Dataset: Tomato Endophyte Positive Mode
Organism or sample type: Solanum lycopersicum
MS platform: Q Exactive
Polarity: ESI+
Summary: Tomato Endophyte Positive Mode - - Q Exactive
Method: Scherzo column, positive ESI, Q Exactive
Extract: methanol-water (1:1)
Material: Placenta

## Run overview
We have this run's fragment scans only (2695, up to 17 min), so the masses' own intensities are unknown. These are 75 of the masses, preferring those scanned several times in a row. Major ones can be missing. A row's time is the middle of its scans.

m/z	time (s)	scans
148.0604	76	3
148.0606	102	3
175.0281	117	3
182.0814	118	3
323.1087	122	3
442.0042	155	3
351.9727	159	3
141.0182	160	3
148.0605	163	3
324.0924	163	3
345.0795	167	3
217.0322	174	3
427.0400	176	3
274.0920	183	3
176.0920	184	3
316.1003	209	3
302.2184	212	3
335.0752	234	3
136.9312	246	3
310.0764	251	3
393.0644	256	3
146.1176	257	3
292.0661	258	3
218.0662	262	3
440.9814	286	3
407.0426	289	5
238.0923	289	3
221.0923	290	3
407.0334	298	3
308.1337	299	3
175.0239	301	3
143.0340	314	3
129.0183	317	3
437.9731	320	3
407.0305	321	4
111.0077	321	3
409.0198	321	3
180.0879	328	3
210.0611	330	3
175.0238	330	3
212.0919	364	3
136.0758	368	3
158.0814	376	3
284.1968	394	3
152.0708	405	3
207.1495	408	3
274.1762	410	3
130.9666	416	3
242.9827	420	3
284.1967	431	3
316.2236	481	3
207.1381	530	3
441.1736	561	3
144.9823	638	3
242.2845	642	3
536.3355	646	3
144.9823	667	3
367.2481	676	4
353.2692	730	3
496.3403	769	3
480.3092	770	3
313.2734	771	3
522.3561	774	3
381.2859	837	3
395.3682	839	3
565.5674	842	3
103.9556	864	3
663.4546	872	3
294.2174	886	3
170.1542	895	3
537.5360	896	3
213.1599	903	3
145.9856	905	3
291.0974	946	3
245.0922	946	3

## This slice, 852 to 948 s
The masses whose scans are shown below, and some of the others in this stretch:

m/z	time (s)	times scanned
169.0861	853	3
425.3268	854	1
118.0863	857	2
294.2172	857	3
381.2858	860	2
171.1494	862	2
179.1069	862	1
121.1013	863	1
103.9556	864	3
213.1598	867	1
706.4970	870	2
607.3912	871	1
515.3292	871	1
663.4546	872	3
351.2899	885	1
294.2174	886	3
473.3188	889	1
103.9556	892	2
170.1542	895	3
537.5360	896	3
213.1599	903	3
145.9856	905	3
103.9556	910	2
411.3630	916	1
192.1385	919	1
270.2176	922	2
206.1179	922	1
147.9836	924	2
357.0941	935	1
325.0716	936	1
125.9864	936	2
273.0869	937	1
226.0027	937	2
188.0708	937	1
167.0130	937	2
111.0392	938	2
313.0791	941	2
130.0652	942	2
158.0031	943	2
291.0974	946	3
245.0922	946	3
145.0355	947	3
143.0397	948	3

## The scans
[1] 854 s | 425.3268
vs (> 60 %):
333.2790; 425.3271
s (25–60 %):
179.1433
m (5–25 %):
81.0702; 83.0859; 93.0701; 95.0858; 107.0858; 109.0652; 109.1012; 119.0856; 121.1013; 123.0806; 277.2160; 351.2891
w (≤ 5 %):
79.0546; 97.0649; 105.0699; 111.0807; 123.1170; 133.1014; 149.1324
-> Ion C25H45O5+, likely [M+H]+ of C25H44O5; structure open.
Annotated peaks:
- 79.0546 = C6H7+
- 81.0702 = C6H9+
- 83.0859 = C6H11+
- 93.0701 = C7H9+
- 95.0858 = C7H11+
- 97.0649 = C6H9O+
- 107.0858 = C8H11+
- 109.0652 = C7H9O+
- 109.1012 = C8H13+
- 119.0856 = C9H11+
- 121.1013 = C9H13+
- 123.0806 = C8H11O+
- 179.1433 = C12H19O+
- 277.2160 = C18H29O2+
- 333.2790 = C22H37O2+ loss of C3H8O3
- 351.2891 = C22H39O3+ loss of C3H6O2
- 425.3271 = C25H45O5+ precursor
Ranked candidates for C25H44O5 [M+H]+:
- CCCCCc1oc(CCCCCCCCCCC(=O)OCC(O)CO)c(C)c1C (in silico), p=8%
- CCCCCc1oc(CCCCCCCCCCC(=O)OC(CO)CO)c(C)c1C (in silico), p=3%
- none of these, p=89%

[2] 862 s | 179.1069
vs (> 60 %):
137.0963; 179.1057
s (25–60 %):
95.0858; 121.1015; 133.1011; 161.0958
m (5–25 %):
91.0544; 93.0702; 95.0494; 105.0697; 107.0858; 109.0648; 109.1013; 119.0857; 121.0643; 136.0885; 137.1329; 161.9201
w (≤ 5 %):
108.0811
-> Ion C11H15O2+, likely [M+H]+ of C11H14O2; structure open.
Annotated peaks:
- 91.0544 = C7H7+ loss of C4H8O2
- 93.0702 = C7H9+ loss of C4H6O2
- 95.0494 = C6H7O+ loss of C5H8O
- 95.0858 = C7H11+ loss of C4H4O2
- 105.0697 = C8H9+ loss of C3H6O2
- 107.0858 = C8H11+ loss of C3H4O2
- 109.0648 = C7H9O+ loss of C4H6O
- 109.1013 = C8H13+ loss of C3H2O2
- 119.0857 = C9H11+ loss of C2H4O2
- 121.0643 = C8H9O+ loss of C3H6O
- 121.1015 = C9H13+ loss of C2H2O2
- 133.1011 = C10H13+ loss of CH2O2
- 136.0885 = C9H12O+•
- 137.0963 = C9H13O+ loss of C2H2O
- 161.0958 = C11H13O+ loss of H2O
- 179.1057 = C11H15O2+ precursor
Ranked candidates for C11H14O2 [M+H]+:
- 3-acetyl-2,4,4-trimethylcyclohexa-2,5-dien-1-one, CC(=O)C1=C(C)C(=O)C=CC1(C)C, p=16%
- 2,6-dimethyl-6-(2-oxopropyl)cyclohexa-2,4-dien-1-one, CC(=O)CC1(C)C=CC=C(C)C1=O, p=10%
- 5-acetyl-4,6,6-trimethylcyclohexa-2,4-dien-1-one, CC(=O)C1=C(C)C=CC(=O)C1(C)C, p=7%
- none of these, p=67%

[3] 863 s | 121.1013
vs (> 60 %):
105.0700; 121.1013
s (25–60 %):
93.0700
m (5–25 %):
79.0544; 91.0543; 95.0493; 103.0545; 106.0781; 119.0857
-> Composition C9H13+; not identified further.
Annotated peaks:
- 79.0544 = C6H7+ loss of C3H6
- 91.0543 = C7H7+ loss of C2H6
- 93.0700 = C7H9+ loss of C2H4
- 105.0700 = C8H9+ loss of CH4
- 121.1013 = C9H13+ precursor

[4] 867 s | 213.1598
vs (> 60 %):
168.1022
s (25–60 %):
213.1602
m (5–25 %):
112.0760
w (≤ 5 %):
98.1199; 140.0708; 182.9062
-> Ion C11H21N2O2+, likely [M+H]+ of C11H20N2O2; structure open.
Annotated peaks:
- 112.0760 = C6H10NO+
- 168.1022 = C9H14NO2+ loss of C2H7N
- 213.1602 = C11H21N2O2+ precursor

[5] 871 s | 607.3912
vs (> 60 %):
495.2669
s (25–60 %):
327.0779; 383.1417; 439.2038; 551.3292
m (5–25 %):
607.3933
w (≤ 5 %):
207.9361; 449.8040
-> Ion C38H56O4P+, likely [M+H]+ of C38H55O4P; structure open.
Annotated peaks:
- 327.0779 = C18H16O4P+
- 383.1417 = C22H24O4P+
- 439.2038 = C26H32O4P+
- 495.2669 = C30H40O4P+
- 551.3292 = C34H48O4P+ loss of C4H8
- 607.3933 = C38H56O4P+ precursor
Ranked candidates for C38H55O4P [M+H]+:
- CC(C)(C)c1ccc(OP(=O)(Oc2ccc(C(C)(C)C)cc2C(C)(C)C)Oc2ccc(C(C)(C)C)cc2C(C)(C)C)cc1 (in silico), p=15%
- (2-tert-butylphenyl) bis(2,4-ditert-butylphenyl) phosphate, CC(C)(C)c1ccc(OP(=O)(Oc2ccccc2C(C)(C)C)Oc2ccc(C(C)(C)C)cc2C(C)(C)C)c(C(C)(C)C)c1, p=14%
- none of these, p=71%

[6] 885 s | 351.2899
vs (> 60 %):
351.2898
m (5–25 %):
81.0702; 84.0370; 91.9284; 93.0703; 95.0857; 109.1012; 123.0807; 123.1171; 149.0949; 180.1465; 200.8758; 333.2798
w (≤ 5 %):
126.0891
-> Composition C22H39O3+; not identified further.
Annotated peaks:
- 81.0702 = C6H9+
- 93.0703 = C7H9+
- 95.0857 = C7H11+
- 109.1012 = C8H13+
- 123.0807 = C8H11O+
- 123.1171 = C9H15+
- 333.2798 = C22H37O2+ loss of H2O
- 351.2898 = C22H39O3+ precursor

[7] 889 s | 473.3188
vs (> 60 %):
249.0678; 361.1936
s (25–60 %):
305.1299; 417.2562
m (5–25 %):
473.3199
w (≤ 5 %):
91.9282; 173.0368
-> Ion C29H46O3P+, likely [M+H]+ of C29H45O3P; structure open. Class: Benzene and substituted derivatives.
Annotated peaks:
- 249.0678 = C13H14O3P+
- 305.1299 = C17H22O3P+
- 361.1936 = C21H30O3P+
- 417.2562 = C25H38O3P+ loss of C4H8
- 473.3199 = C29H46O3P+ precursor
Ranked candidates for C29H45O3P [M+H]+:
- CC(C)(C)c1ccc(OP(C)(=O)Oc2ccc(C(C)(C)C)cc2C(C)(C)C)c(C(C)(C)C)c1, p=25%
- bis(2,4-ditert-butylphenyl) methyl phosphite, COP(Oc1ccc(C(C)(C)C)cc1C(C)(C)C)Oc1ccc(C(C)(C)C)cc1C(C)(C)C, p=14%
- Cc1cc(C(C)(C)C)c(OP(O)Oc2ccc(C(C)(C)C)cc2C(C)(C)C)c(C(C)(C)C)c1, p=11%
- none of these, p=50%

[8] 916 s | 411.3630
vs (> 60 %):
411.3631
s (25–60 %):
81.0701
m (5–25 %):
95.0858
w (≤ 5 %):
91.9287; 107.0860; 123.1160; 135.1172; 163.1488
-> Composition C29H47O+; not identified further.
Annotated peaks:
- 81.0701 = C6H9+
- 95.0858 = C7H11+
- 107.0860 = C8H11+
- 123.1160 = C9H15+
- 135.1172 = C10H15+
- 163.1488 = C12H19+
- 411.3631 = C29H47O+ precursor
Ranked candidates for C29H46O [M+H]+:
- Stigmasta-3,5-dien-7-one, CCC(CCC(C)C1CCC2C3C(=O)C=C4C=CCCC4(C)C3CCC12C)C(C)C, p=35%
- C#CC(CCC(C)C1CCC2C3CC=C4CC(O)CCC4(C)C3CCC12C)C(C)C, p=11%
- CCC(CCC(C)C1CCC2C3CC(=O)C4=CC=CCC4(C)C3CCC12C)C(C)C, p=6%
- none of these, p=48%

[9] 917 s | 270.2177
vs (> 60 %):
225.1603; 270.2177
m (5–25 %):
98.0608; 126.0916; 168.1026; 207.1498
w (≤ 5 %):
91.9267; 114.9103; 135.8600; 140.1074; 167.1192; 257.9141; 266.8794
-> Ion C14H28N3O2+, likely [M+H]+ of C14H27N3O2; structure open.
Annotated peaks:
- 98.0608 = C5H8NO+
- 126.0916 = C7H12NO+
- 168.1026 = C9H14NO2+
- 207.1498 = C12H19N2O+
- 225.1603 = C12H21N2O2+ loss of C2H7N
- 270.2177 = C14H28N3O2+ precursor

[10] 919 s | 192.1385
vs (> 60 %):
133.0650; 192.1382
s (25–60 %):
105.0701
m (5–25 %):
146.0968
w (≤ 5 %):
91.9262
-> Composition C12H18NO+; not identified further.
Annotated peaks:
- 105.0701 = C8H9+ loss of C4H9NO
- 133.0650 = C9H9O+ loss of C3H9N
- 146.0968 = C10H12N+ loss of C2H6O
- 192.1382 = C12H18NO+ precursor

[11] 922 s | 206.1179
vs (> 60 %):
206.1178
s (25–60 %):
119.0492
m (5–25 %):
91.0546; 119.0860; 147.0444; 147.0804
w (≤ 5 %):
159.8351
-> Composition C12H16NO2+; not identified further.
Annotated peaks:
- 91.0546 = C7H7+
- 119.0492 = C8H7O+ loss of C4H9NO
- 119.0860 = C9H11+ loss of C3H5NO2
- 147.0444 = C9H7O2+ loss of C3H9N
- 147.0804 = C10H11O+ loss of C2H5NO
- 206.1178 = C12H16NO2+ precursor

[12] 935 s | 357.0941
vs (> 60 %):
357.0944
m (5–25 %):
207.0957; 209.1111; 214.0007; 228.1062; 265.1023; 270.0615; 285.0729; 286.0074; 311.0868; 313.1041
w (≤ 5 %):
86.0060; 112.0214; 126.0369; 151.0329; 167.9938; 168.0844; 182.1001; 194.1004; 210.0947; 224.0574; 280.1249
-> Neutral losses: CO2 to 313.1041. Formula candidates: C15H21N2O4S2+, score 0.62. If right, neutral C15H20N2O4S2, [M+H]+. Assuming C15H21N2O4S2+: fragment formulas: 313.1041 C14H21N2O2S2+, 285.0729 C12H17N2O2S2+, 270.0615 C12H16NO2S2+, 265.1023 C13H17N2O2S+, 228.1062 C11H18NO2S+, 224.0574 C11H14NS2+, 210.0947 C11H16NOS+, 209.1111 C11H17N2S+, 207.0957 C11H15N2S+, 194.1004 C11H16NS+, 182.1001 C10H16NS+, 168.0844 C9H14NS+, 167.9938 C7H6NS2+, 151.0329 C7H7N2S+, 126.0369 C6H8NS+, 112.0214 C5H6NS+, 86.0060 C3H4NS+. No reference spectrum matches.

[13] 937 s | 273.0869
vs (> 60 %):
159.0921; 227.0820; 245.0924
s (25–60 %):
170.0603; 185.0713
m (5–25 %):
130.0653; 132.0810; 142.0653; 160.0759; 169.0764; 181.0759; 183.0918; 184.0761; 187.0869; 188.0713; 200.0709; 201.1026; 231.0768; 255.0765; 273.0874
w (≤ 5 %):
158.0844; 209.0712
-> Composition C14H13N2O4+; not identified further. Class: Carboxylic acids and derivatives.
Annotated peaks:
- 130.0653 = C9H8N+
- 132.0810 = C9H10N+
- 142.0653 = C10H8N+
- 159.0921 = C10H11N2+
- 160.0759 = C10H10NO+
- 169.0764 = C11H9N2+
- 170.0603 = C11H8NO+
- 181.0759 = C12H9N2+ loss of C2H4O4
- 183.0918 = C12H11N2+ loss of C2H2O4
- 184.0761 = C12H10NO+ loss of C2H3NO3
- 185.0713 = C11H9N2O+ loss of C3H4O3
- 187.0869 = C11H11N2O+ loss of C3H2O3
- 188.0713 = C11H10NO2+ loss of C3H3NO2
- 200.0709 = C12H10NO2+ loss of C2H3NO2
- 201.1026 = C12H13N2O+ loss of C2O3
- 209.0712 = C13H9N2O+ loss of CH2O2 + H2O
- 227.0820 = C13H11N2O2+ loss of CH2O2
- 231.0768 = C12H11N2O3+ loss of C2H2O
- 245.0924 = C13H13N2O3+ loss of CO
- 255.0765 = C14H11N2O3+ loss of H2O
- 273.0874 = C14H13N2O4+ precursor

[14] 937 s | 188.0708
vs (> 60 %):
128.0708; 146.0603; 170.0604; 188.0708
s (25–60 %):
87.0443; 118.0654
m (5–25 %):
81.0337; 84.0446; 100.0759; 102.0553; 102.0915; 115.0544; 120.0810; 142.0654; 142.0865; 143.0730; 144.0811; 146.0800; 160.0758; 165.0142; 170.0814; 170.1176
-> Composition C11H10NO2+; not identified further.
Annotated peaks:
- 81.0337 = C5H5O+
- 84.0446 = C4H6NO+
- 115.0544 = C9H7+ loss of C2H3NO2
- 118.0654 = C8H8N+ loss of C3H2O2
- 142.0654 = C10H8N+ loss of CH2O2
- 144.0811 = C10H10N+ loss of CO2
- 146.0603 = C9H8NO+ loss of C2H2O
- 160.0758 = C10H10NO+ loss of CO
- 170.0604 = C11H8NO+ loss of H2O
- 188.0708 = C11H10NO2+ precursor

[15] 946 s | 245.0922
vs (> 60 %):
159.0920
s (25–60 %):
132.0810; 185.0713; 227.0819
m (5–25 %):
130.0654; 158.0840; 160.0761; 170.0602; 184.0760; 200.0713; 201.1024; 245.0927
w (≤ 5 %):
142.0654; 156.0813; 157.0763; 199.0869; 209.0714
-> Composition C13H13N2O3+; not identified further.
Annotated peaks:
- 130.0654 = C9H8N+
- 132.0810 = C9H10N+
- 159.0920 = C10H11N2+ loss of C3H2O3
- 160.0761 = C10H10NO+ loss of C3H3NO2
- 170.0602 = C11H8NO+ loss of C2H5NO2
- 184.0760 = C12H10NO+ loss of CH3NO2
- 185.0713 = C11H9N2O+ loss of C2H4O2
- 200.0713 = C12H10NO2+ loss of CH3NO
- 201.1024 = C12H13N2O+ loss of CO2
- 227.0819 = C13H11N2O2+ loss of H2O
- 245.0927 = C13H13N2O3+ precursor

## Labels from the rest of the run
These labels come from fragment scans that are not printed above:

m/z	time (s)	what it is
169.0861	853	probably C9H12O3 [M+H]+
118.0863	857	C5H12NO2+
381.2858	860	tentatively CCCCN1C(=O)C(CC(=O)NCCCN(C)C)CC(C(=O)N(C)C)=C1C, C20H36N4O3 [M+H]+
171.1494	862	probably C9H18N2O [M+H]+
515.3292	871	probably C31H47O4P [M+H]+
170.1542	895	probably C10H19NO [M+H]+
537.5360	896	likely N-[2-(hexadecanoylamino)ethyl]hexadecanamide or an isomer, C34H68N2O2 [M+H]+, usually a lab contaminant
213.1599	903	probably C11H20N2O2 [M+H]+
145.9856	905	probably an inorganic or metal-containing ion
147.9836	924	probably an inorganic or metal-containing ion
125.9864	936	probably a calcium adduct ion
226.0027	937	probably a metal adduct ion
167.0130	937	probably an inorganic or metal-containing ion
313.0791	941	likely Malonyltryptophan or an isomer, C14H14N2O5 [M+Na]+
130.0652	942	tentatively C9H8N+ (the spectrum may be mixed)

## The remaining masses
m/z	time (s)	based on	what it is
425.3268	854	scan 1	probably C25H44O5 [M+H]+
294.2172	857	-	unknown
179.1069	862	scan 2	probably C11H14O2 [M+H]+
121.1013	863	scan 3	C9H13+
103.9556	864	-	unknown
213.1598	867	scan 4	probably C11H20N2O2 [M+H]+
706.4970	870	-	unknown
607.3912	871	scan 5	probably C38H55O4P [M+H]+
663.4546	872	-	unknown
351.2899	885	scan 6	C22H39O3+
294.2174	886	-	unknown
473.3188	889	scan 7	probably C29H45O3P [M+H]+
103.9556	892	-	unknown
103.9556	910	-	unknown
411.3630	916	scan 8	C29H47O+
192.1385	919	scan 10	C12H18NO+
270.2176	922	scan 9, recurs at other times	probably C14H27N3O2 [M+H]+ (perhaps background, or a peak's tail)
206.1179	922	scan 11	C12H16NO2+
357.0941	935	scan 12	unknown
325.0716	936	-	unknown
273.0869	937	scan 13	C14H13N2O4+
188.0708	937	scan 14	C11H10NO2+
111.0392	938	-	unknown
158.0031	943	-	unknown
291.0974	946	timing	probably [M+H]+ of the molecule that gives 313.0791 (likely Malonyltryptophan or an isomer)
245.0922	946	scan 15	C13H13N2O3+
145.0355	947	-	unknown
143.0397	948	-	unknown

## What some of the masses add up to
- At 941 s, 2 masses probably come from one molecule, likely Malonyltryptophan or an isomer (C14H14N2O5): 313.0791 [M+Na]+ and 291.0974 [M+H]+.